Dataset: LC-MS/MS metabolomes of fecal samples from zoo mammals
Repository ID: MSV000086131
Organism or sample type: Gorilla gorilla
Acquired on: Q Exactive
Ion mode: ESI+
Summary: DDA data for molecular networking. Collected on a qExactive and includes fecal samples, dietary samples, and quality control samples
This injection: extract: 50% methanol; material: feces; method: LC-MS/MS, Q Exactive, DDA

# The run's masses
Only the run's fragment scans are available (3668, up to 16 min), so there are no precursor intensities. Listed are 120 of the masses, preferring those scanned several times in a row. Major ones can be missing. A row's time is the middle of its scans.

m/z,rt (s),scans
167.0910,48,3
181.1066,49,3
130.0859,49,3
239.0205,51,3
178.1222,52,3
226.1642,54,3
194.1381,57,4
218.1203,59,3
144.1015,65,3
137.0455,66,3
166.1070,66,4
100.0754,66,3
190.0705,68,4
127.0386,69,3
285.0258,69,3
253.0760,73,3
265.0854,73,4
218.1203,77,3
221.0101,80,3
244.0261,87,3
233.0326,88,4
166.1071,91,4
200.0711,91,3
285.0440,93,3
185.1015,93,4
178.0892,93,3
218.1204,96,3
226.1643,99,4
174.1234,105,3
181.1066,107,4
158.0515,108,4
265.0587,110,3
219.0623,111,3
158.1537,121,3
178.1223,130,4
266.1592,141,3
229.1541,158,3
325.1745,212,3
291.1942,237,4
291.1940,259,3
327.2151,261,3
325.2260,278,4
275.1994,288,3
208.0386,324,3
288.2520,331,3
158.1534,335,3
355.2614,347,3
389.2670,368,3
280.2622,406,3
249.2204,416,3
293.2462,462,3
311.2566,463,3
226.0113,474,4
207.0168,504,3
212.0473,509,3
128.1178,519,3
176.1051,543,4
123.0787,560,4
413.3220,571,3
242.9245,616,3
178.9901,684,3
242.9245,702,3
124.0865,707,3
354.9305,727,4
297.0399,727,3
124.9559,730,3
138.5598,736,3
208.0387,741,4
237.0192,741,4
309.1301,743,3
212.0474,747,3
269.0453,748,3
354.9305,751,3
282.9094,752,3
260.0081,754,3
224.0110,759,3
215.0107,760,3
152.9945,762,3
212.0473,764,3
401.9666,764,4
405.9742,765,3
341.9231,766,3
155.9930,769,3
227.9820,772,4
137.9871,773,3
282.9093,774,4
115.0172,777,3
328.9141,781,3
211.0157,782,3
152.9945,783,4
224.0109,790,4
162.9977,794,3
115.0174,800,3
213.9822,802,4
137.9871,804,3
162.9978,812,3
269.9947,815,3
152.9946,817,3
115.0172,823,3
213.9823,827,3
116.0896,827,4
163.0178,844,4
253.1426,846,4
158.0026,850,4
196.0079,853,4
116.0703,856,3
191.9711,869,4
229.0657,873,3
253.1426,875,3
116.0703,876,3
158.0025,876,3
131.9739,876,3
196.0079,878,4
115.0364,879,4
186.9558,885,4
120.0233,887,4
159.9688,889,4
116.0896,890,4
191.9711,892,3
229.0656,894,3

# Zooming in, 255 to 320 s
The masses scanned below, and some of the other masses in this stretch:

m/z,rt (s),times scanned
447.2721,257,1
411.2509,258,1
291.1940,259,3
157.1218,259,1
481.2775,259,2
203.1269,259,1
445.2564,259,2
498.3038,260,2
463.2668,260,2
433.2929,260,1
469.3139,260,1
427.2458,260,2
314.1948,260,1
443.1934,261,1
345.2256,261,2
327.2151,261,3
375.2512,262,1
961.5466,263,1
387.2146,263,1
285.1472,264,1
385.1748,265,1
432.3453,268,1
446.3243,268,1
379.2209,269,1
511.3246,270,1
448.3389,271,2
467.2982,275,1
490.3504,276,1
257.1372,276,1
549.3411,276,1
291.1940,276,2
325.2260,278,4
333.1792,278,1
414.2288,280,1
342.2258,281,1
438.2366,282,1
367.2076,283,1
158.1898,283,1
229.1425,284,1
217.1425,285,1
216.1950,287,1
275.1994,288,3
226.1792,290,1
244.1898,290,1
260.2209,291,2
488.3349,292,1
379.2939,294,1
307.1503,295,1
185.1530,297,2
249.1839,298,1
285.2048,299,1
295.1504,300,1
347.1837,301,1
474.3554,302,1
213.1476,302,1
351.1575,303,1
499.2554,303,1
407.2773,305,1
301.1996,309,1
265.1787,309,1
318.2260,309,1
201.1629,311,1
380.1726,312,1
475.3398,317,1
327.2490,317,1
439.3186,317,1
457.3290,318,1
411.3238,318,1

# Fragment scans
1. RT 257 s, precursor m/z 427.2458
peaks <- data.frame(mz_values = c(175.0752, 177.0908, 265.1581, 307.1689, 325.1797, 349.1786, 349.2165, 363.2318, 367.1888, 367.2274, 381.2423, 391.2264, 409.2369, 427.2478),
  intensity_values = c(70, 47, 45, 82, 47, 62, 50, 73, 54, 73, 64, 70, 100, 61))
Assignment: The ion is C26H35O5+. Confidence 1.00.
Peak assignments:
427.2478 C26H35O5+ (precursor)
409.2369 C26H33O4+ loss of H2O
391.2264 C26H31O3+ loss of 2 H2O
381.2423 C25H33O3+ loss of CH2O2
367.2274 C24H31O3+ loss of C2H4O2
363.2318 C25H31O2+ loss of CH2O2 + H2O
349.2165 C24H29O2+ loss of C2H6O3
349.1786 C23H25O3+
325.1797 C21H25O3+
307.1689 C21H23O2+
265.1581 C19H21O+
177.0908 C11H13O2+
175.0752 C11H11O2+

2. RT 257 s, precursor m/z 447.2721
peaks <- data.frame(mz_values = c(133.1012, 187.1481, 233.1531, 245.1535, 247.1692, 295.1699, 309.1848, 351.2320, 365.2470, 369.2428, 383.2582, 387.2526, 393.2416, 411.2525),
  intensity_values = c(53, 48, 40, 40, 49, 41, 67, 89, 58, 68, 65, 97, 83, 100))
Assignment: The ion is C26H39O6+. Confidence 0.99.
Peak assignments:
411.2525 C26H35O4+ loss of 2 H2O
393.2416 C26H33O3+ loss of 3 H2O
387.2526 C24H35O4+ loss of C2H4O2
383.2582 C25H35O3+ loss of CH2O2 + H2O
369.2428 C24H33O3+ loss of C2H6O3
365.2470 C25H33O2+
351.2320 C24H31O2+
247.1692 C16H23O2+
245.1535 C16H21O2+
233.1531 C15H21O2+
187.1481 C14H19+
133.1012 C10H13+

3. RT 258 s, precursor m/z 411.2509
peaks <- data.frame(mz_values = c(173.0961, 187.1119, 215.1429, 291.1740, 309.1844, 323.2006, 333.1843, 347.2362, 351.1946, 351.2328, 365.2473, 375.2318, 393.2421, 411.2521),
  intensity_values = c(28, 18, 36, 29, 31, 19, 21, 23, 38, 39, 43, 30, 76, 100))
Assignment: The ion is C26H35O4+. Confidence 0.99.
Peak assignments:
411.2521 C26H35O4+ (precursor)
393.2421 C26H33O3+ loss of H2O
375.2318 C26H31O2+ loss of 2 H2O
365.2473 C25H33O2+ loss of CH2O2
351.2328 C24H31O2+ loss of C2H4O2
351.1946 C23H27O3+ loss of C3H8O
347.2362 C25H31O+ loss of CH2O2 + H2O
333.1843 C23H25O2+
323.2006 C22H27O2+ loss of C4H8O2
309.1844 C21H25O2+
291.1740 C21H23O+
215.1429 C15H19O+
187.1119 C13H15O+
173.0961 C12H13O+

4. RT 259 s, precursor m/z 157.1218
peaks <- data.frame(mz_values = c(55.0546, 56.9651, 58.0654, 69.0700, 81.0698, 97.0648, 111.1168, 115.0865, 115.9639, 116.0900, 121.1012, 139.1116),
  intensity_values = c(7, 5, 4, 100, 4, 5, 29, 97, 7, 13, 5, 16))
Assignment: Ion C9H17O2+, likely [M+H]+ of C9H16O2; structure open. Confidence 0.99. Class: Lactones.
Peak assignments:
139.1116 C9H15O+ loss of H2O
121.1012 C9H13+ loss of 2 H2O
111.1168 C8H15+ loss of CH2O2
97.0648 C6H9O+ loss of C3H8O
81.0698 C6H9+ loss of C3H8O2
69.0700 C5H9+ loss of C4H8O2
55.0546 C4H7+

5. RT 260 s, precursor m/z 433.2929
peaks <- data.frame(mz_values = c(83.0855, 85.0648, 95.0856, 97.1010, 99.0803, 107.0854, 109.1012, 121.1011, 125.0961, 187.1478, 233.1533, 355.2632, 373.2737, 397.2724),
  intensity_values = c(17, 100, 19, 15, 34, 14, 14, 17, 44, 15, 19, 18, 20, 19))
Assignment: The ion is C26H41O5+. Confidence 0.99.
Peak assignments:
397.2724 C26H37O3+ loss of 2 H2O
373.2737 C24H37O3+ loss of C2H4O2
355.2632 C24H35O2+ loss of C2H6O3
233.1533 C15H21O2+
187.1478 C14H19+
125.0961 C8H13O+
121.1011 C9H13+
109.1012 C8H13+
107.0854 C8H11+
99.0803 C6H11O+
97.1010 C7H13+
95.0856 C7H11+
85.0648 C5H9O+
83.0855 C6H11+

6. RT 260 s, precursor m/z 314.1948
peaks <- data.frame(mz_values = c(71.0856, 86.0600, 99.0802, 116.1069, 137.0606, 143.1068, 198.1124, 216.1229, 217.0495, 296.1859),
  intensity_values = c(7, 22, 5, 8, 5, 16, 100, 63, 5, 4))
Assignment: The ion is C16H28NO5+. Confidence 0.99.
Peak assignments:
296.1859 C16H26NO4+ loss of H2O
216.1229 C10H18NO4+ loss of C6H10O
198.1124 C10H16NO3+
143.1068 C8H15O2+
137.0606 C8H9O2+
116.1069 C6H14NO+
99.0802 C6H11O+
86.0600 C4H8NO+
71.0856 C5H11+

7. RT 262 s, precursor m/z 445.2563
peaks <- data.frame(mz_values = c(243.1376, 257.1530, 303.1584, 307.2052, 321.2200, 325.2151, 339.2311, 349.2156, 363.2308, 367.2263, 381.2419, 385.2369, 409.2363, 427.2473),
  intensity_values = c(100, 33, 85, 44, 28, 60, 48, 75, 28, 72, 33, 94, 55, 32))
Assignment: The ion is C26H37O6+. Confidence 1.00.
Peak assignments:
427.2473 C26H35O5+ loss of H2O
409.2363 C26H33O4+ loss of 2 H2O
385.2369 C24H33O4+ loss of C2H4O2
381.2419 C25H33O3+ loss of CH2O2 + H2O
367.2263 C24H31O3+ loss of C2H6O3
363.2308 C25H31O2+
349.2156 C24H29O2+
339.2311 C23H31O2+
325.2151 C22H29O2+
307.2052 C22H27O+
303.1584 C18H23O4+
257.1530 C17H21O2+
243.1376 C16H19O2+

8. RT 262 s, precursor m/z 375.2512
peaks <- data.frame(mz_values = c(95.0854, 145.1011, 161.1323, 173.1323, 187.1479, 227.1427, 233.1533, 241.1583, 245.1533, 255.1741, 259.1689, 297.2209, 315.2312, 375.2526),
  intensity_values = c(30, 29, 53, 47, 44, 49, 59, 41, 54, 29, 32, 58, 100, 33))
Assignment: The ion is C23H35O4+. Confidence 0.98.
Peak assignments:
375.2526 C23H35O4+ (precursor)
315.2312 C21H31O2+ loss of C2H4O2
297.2209 C21H29O+ loss of C2H6O3
259.1689 C17H23O2+
255.1741 C18H23O+
245.1533 C16H21O2+
241.1583 C17H21O+
233.1533 C15H21O2+
227.1427 C16H19O+
187.1479 C14H19+
173.1323 C13H17+
161.1323 C12H17+
145.1011 C11H13+
95.0854 C7H11+

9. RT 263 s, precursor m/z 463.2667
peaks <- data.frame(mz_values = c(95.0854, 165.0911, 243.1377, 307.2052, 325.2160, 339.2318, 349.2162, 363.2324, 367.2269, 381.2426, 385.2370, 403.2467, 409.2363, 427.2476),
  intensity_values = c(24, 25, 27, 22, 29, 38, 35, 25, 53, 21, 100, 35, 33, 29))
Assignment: The ion is C26H39O7+. Confidence 0.96.
Peak assignments:
427.2476 C26H35O5+ loss of 2 H2O
409.2363 C26H33O4+ loss of 3 H2O
403.2467 C24H35O5+ loss of C2H4O2
385.2370 C24H33O4+ loss of C2H6O3
381.2426 C25H33O3+
367.2269 C24H31O3+
363.2324 C25H31O2+
349.2162 C24H29O2+
339.2318 C23H31O2+
325.2160 C22H29O2+
243.1377 C16H19O2+
165.0911 C10H13O2+
95.0854 C7H11+

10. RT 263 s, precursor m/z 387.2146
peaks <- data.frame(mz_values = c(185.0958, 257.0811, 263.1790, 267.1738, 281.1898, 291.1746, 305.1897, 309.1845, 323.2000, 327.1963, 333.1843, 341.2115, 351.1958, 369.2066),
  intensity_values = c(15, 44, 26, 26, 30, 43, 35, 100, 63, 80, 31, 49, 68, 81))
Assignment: The ion is C23H31O5+. Confidence 1.00.
Peak assignments:
369.2066 C23H29O4+ loss of H2O
351.1958 C23H27O3+ loss of 2 H2O
341.2115 C22H29O3+ loss of CH2O2
333.1843 C23H25O2+ loss of 3 H2O
327.1963 C21H27O3+ loss of C2H4O2
323.2000 C22H27O2+ loss of CH2O2 + H2O
309.1845 C21H25O2+ loss of C2H6O3
305.1897 C22H25O+
291.1746 C21H23O+
281.1898 C20H25O+
267.1738 C19H23O+
263.1790 C20H23+
257.0811 C15H13O4+
185.0958 C13H13O+

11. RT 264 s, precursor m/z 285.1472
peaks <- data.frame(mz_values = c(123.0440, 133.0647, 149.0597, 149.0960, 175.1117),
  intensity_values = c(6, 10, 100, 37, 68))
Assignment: The ion is C18H21O3+. Confidence 1.00.
Peak assignments:
175.1117 C12H15O+
149.0960 C10H13O+
149.0597 C9H9O2+
133.0647 C9H9O+
123.0440 C7H7O2+

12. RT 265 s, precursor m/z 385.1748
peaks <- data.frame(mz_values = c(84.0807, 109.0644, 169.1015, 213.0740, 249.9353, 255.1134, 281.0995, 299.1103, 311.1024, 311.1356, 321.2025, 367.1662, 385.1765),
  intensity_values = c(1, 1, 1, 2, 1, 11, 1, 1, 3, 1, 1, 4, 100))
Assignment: Losses from the precursor: H2O to 367.1662. Tentative formulas, best first: C21H25N2O5+, score 0.65. If right, neutral C21H24N2O5, [M+H]+. If C21H25N2O5+: fragments: 367.1662 C21H23N2O4+, 311.1024 C17H15N2O4+, 255.1134 C15H15N2O2+, 169.1015 C13H13+, 109.0644 C7H9O+, 84.0807 C5H10N+.

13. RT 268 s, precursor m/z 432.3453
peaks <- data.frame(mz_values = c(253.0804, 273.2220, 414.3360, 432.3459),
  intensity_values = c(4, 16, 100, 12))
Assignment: The ion is C27H46NO3+. Confidence 1.00.
Peak assignments:
432.3459 C27H46NO3+ (precursor)
414.3360 C27H44NO2+ loss of H2O
273.2220 C19H29O+

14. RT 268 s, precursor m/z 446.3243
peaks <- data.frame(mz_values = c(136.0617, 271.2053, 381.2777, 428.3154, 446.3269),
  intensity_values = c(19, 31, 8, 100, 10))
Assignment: The ion is C27H44NO4+. Confidence 1.00. Class: Steroids and steroid derivatives.
Peak assignments:
446.3269 C27H44NO4+ (precursor)
428.3154 C27H42NO3+ loss of H2O
381.2777 C26H37O2+
271.2053 C19H27O+

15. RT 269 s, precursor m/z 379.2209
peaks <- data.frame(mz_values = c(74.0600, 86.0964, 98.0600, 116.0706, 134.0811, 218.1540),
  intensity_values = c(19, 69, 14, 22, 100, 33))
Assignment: Ion C20H31N2O5+, likely [M+H]+ of C20H30N2O5; structure open. Confidence 0.95. Class: Carboxylic acids and derivatives.
Peak assignments:
218.1540 C14H20NO+
134.0811 C5H12NO3+
116.0706 C5H10NO2+
98.0600 C5H8NO+
86.0964 C5H12N+
74.0600 C3H8NO+

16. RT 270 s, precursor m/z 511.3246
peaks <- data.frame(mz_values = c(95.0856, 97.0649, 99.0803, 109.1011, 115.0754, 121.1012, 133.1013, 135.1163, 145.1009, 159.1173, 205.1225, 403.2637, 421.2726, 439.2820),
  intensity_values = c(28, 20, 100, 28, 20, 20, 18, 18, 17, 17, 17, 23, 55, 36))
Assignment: Ion C28H47O8+, likely [M+H]+ of C28H46O8; structure open. Confidence 0.93.
Peak assignments:
421.2726 C28H37O3+
205.1225 C13H17O2+
159.1173 C12H15+
145.1009 C11H13+
135.1163 C10H15+
133.1013 C10H13+
121.1012 C9H13+
115.0754 C6H11O2+
109.1011 C8H13+
99.0803 C6H11O+
97.0649 C6H9O+
95.0856 C7H11+

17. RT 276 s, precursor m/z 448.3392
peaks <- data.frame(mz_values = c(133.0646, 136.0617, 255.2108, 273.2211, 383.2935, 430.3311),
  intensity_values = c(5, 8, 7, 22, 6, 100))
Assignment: The ion is C27H46NO4+. Confidence 1.00. Class: Steroids and steroid derivatives.
Peak assignments:
430.3311 C27H44NO3+ loss of H2O
383.2935 C26H39O2+
273.2211 C19H29O+
255.2108 C19H27+
133.0646 C9H9O+

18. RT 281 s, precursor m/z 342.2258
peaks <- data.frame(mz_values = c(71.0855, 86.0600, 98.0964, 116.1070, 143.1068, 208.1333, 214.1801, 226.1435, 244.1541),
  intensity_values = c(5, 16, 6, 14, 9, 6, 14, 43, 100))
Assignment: Tentative composition C18H32NO5+. Confidence 0.82.
Peak assignments:
244.1541 C12H22NO4+ loss of C6H10O
226.1435 C12H20NO3+
214.1801 C12H24NO2+
208.1333 C12H18NO2+
143.1068 C8H15O2+
116.1070 C6H14NO+
98.0964 C6H12N+
86.0600 C4H8NO+
71.0855 C5H11+

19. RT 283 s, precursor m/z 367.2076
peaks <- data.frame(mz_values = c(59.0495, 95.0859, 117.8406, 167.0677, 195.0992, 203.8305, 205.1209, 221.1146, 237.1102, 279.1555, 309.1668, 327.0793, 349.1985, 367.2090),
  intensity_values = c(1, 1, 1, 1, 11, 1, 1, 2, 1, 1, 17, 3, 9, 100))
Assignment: The ion is C18H32NaO6+. Confidence 0.98.
Peak assignments:
367.2090 C18H32NaO6+ (precursor)
349.1985 C18H30NaO5+ loss of H2O
309.1668 C15H26NaO5+ loss of C3H6O
237.1102 C11H18NaO4+
221.1146 C11H18NaO3+
195.0992 C9H16NaO3+
167.0677 C7H12NaO3+
95.0859 C7H11+
59.0495 C3H7O+

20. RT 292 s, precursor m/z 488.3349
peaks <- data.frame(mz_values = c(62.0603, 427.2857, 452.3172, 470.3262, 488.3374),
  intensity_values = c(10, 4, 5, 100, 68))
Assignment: The ion is C29H46NO5+. Confidence 0.99.
Peak assignments:
488.3374 C29H46NO5+ (precursor)
470.3262 C29H44NO4+ loss of H2O
452.3172 C29H42NO3+ loss of 2 H2O
62.0603 C2H8NO+

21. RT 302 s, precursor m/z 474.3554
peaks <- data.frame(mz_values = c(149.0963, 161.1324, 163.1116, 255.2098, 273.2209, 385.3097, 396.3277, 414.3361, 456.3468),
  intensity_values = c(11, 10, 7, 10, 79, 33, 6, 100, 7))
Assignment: The ion is C29H48NO4+. Confidence 1.00. Class: Steroids and steroid derivatives.
Peak assignments:
456.3468 C29H46NO3+ loss of H2O
414.3361 C27H44NO2+ loss of C2H4O2
385.3097 C26H41O2+ loss of C3H7NO2
273.2209 C19H29O+
255.2098 C19H27+
163.1116 C11H15O+
161.1324 C12H17+
149.0963 C10H13O+

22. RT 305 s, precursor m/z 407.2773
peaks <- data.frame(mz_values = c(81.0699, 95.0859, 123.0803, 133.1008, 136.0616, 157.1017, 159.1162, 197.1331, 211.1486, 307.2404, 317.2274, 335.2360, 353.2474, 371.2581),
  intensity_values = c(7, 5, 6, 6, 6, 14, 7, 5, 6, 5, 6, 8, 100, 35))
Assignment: The ion is C24H39O5+. Confidence 1.00. Class: Steroids and steroid derivatives.
Peak assignments:
371.2581 C24H35O3+ loss of 2 H2O
353.2474 C24H33O2+ loss of 3 H2O
335.2360 C24H31O+
211.1486 C16H19+
197.1331 C15H17+
159.1162 C12H15+
157.1017 C12H13+
133.1008 C10H13+
123.0803 C8H11O+
95.0859 C7H11+
81.0699 C6H9+

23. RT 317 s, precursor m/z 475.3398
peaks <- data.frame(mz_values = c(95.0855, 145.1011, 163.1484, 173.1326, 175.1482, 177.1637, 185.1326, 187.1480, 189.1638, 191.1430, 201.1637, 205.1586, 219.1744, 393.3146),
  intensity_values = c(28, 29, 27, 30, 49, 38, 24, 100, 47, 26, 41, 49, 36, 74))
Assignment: Ion C29H47O5+, likely [M+H]+ of C29H46O5; structure open. Confidence 0.91. Class: Prenol lipids.
Peak assignments:
393.3146 C28H41O+
219.1744 C15H23O+
205.1586 C14H21O+
201.1637 C15H21+
191.1430 C13H19O+
189.1638 C14H21+
187.1480 C14H19+
185.1326 C14H17+
177.1637 C13H21+
175.1482 C13H19+
173.1326 C13H17+
163.1484 C12H19+
145.1011 C11H13+
95.0855 C7H11+

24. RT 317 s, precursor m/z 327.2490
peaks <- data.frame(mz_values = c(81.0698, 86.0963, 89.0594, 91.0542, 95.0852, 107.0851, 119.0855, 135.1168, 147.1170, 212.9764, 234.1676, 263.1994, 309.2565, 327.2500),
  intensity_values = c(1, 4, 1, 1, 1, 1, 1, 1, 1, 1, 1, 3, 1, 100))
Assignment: By mass alone: 119.0855 C9H11+, 107.0851 C8H11+, 95.0852 C7H11+, 91.0542 C7H7+, 89.0594 C4H9O2+, 86.0963 C5H12N+, 81.0698 C6H9+.

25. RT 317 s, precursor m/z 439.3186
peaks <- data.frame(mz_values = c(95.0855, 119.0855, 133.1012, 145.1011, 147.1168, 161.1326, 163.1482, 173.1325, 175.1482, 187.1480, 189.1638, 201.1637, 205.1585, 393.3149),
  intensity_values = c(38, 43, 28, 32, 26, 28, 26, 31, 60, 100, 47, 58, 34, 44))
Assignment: Comes out with scan 23, and together they fit one molecule, C29H46O5, as [M+H]+ there and [M+H-2H2O]+ here. The ion is then C29H43O3+.
Peak assignments:
393.3149 C28H41O+ loss of CH2O2
205.1585 C14H21O+
201.1637 C15H21+
189.1638 C14H21+
187.1480 C14H19+
175.1482 C13H19+
173.1325 C13H17+
163.1482 C12H19+
161.1326 C12H17+
147.1168 C11H15+
145.1011 C11H13+
133.1012 C10H13+
119.0855 C9H11+
95.0855 C7H11+

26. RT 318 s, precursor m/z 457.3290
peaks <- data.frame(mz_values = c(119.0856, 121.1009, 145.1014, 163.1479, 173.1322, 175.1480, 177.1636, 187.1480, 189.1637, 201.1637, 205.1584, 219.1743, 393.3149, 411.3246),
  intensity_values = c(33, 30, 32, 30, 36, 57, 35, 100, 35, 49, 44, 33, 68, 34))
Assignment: Comes out with scan 23, and the two masses fit one molecule, C29H46O5, as [M+H]+ there and [M+H-H2O]+ here. So this ion is probably C29H45O4+.
Peak assignments:
393.3149 C28H41O+ loss of CH2O2 + H2O
219.1743 C15H23O+
205.1584 C14H21O+
201.1637 C15H21+
189.1637 C14H21+
187.1480 C14H19+
177.1636 C13H21+
175.1480 C13H19+
173.1322 C13H17+
163.1479 C12H19+
145.1014 C11H13+
121.1009 C9H13+
119.0856 C9H11+

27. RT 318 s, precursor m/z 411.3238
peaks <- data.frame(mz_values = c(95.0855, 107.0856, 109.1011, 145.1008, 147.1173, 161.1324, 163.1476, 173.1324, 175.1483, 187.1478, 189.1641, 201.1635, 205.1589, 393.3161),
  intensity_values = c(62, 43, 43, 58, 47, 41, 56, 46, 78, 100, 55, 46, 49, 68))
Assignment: The ion is C28H43O2+. Confidence 1.00.
Peak assignments:
393.3161 C28H41O+ loss of H2O
205.1589 C14H21O+
201.1635 C15H21+
189.1641 C14H21+
187.1478 C14H19+
175.1483 C13H19+
173.1324 C13H17+
163.1476 C12H19+
161.1324 C12H17+
147.1173 C11H15+
145.1008 C11H13+
109.1011 C8H13+
107.0856 C8H11+
95.0855 C7H11+

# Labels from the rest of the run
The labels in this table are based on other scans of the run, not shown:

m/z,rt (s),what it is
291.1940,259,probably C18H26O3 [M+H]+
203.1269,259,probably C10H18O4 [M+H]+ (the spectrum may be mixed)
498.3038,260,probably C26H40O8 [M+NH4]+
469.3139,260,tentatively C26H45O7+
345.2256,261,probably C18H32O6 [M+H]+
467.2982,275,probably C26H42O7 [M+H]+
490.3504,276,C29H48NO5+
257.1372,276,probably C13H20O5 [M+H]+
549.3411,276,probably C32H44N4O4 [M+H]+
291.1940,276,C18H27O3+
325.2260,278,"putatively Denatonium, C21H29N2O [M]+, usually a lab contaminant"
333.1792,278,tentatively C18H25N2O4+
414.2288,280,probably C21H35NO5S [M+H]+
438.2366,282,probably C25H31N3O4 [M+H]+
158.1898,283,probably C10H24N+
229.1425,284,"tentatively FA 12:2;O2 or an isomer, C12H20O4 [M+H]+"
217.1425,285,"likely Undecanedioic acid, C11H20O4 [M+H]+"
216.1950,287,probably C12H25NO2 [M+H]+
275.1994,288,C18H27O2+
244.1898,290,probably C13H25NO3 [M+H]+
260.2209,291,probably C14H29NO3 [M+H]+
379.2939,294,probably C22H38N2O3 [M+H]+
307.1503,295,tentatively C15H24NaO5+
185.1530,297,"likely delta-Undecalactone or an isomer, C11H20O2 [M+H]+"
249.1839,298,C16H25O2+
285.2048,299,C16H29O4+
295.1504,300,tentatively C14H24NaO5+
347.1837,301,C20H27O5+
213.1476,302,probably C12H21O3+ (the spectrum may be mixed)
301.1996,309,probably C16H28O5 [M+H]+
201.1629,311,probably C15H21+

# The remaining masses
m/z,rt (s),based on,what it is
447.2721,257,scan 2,C26H39O6+
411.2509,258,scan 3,C26H35O4+
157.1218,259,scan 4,probably C9H16O2 [M+H]+
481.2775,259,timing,probably [M+H]+ of the molecule that gives 498.3038 (C26H40O8)
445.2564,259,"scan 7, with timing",probably [M+H-2H2O]+ of the molecule that gives 498.3038 (C26H40O8)
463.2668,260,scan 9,C26H39O7+
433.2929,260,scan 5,C26H41O5+
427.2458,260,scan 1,C26H35O5+
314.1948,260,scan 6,C16H28NO5+
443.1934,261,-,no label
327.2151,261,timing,probably [M+H-H2O]+ of the molecule that gives 345.2256 (C18H32O6)
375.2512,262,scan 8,C23H35O4+
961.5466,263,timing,probably [2M+H]+ of the molecule that gives 498.3038 (C26H40O8)
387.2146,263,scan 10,C23H31O5+
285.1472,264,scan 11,C18H21O3+
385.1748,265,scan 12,no label
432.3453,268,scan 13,C27H46NO3+
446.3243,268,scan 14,C27H44NO4+
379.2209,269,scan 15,probably C20H30N2O5 [M+H]+
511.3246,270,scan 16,probably C28H46O8 [M+H]+
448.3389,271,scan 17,C27H46NO4+
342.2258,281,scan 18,tentatively C18H32NO5+
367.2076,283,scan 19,C18H32NaO6+
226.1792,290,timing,probably [M+H-H2O]+ of the molecule that gives 244.1898 (C13H25NO3)
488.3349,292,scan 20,C29H46NO5+
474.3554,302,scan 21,C29H48NO4+
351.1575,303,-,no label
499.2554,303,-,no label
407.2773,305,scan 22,C24H39O5+
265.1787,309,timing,probably [M+H-2H2O]+ of the molecule that gives 301.1996 (C16H28O5)
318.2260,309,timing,probably [M+NH4]+ of the molecule that gives 301.1996 (C16H28O5)
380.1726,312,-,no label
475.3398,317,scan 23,probably C29H46O5 [M+H]+
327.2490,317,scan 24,no label
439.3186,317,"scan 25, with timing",probably [M+H-2H2O]+ of the molecule that gives 475.3398 (C29H46O5)
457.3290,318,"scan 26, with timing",probably [M+H-H2O]+ of the molecule that gives 475.3398 (C29H46O5)
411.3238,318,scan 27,C28H43O2+

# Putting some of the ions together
- At 260 s, 4 masses probably come from one molecule, C26H40O8: 498.3038 [M+NH4]+, 481.2775 [M+H]+, 445.2564 [M+H-2H2O]+ and 961.5466 [2M+H]+.
- At 261 s, 2 masses probably come from one molecule, C18H32O6: 345.2256 [M+H]+ and 327.2151 [M+H-H2O]+.
- At 290 s, 2 masses probably come from one molecule, C13H25NO3: 244.1898 [M+H]+ and 226.1792 [M+H-H2O]+.
- At 309 s, 3 masses probably come from one molecule, C16H28O5: 301.1996 [M+H]+, 318.2260 [M+NH4]+ and 265.1787 [M+H-2H2O]+.
- At 317 s, 3 masses probably come from one molecule, C29H46O5: 475.3398 [M+H]+, 457.3290 [M+H-H2O]+ and 439.3186 [M+H-2H2O]+.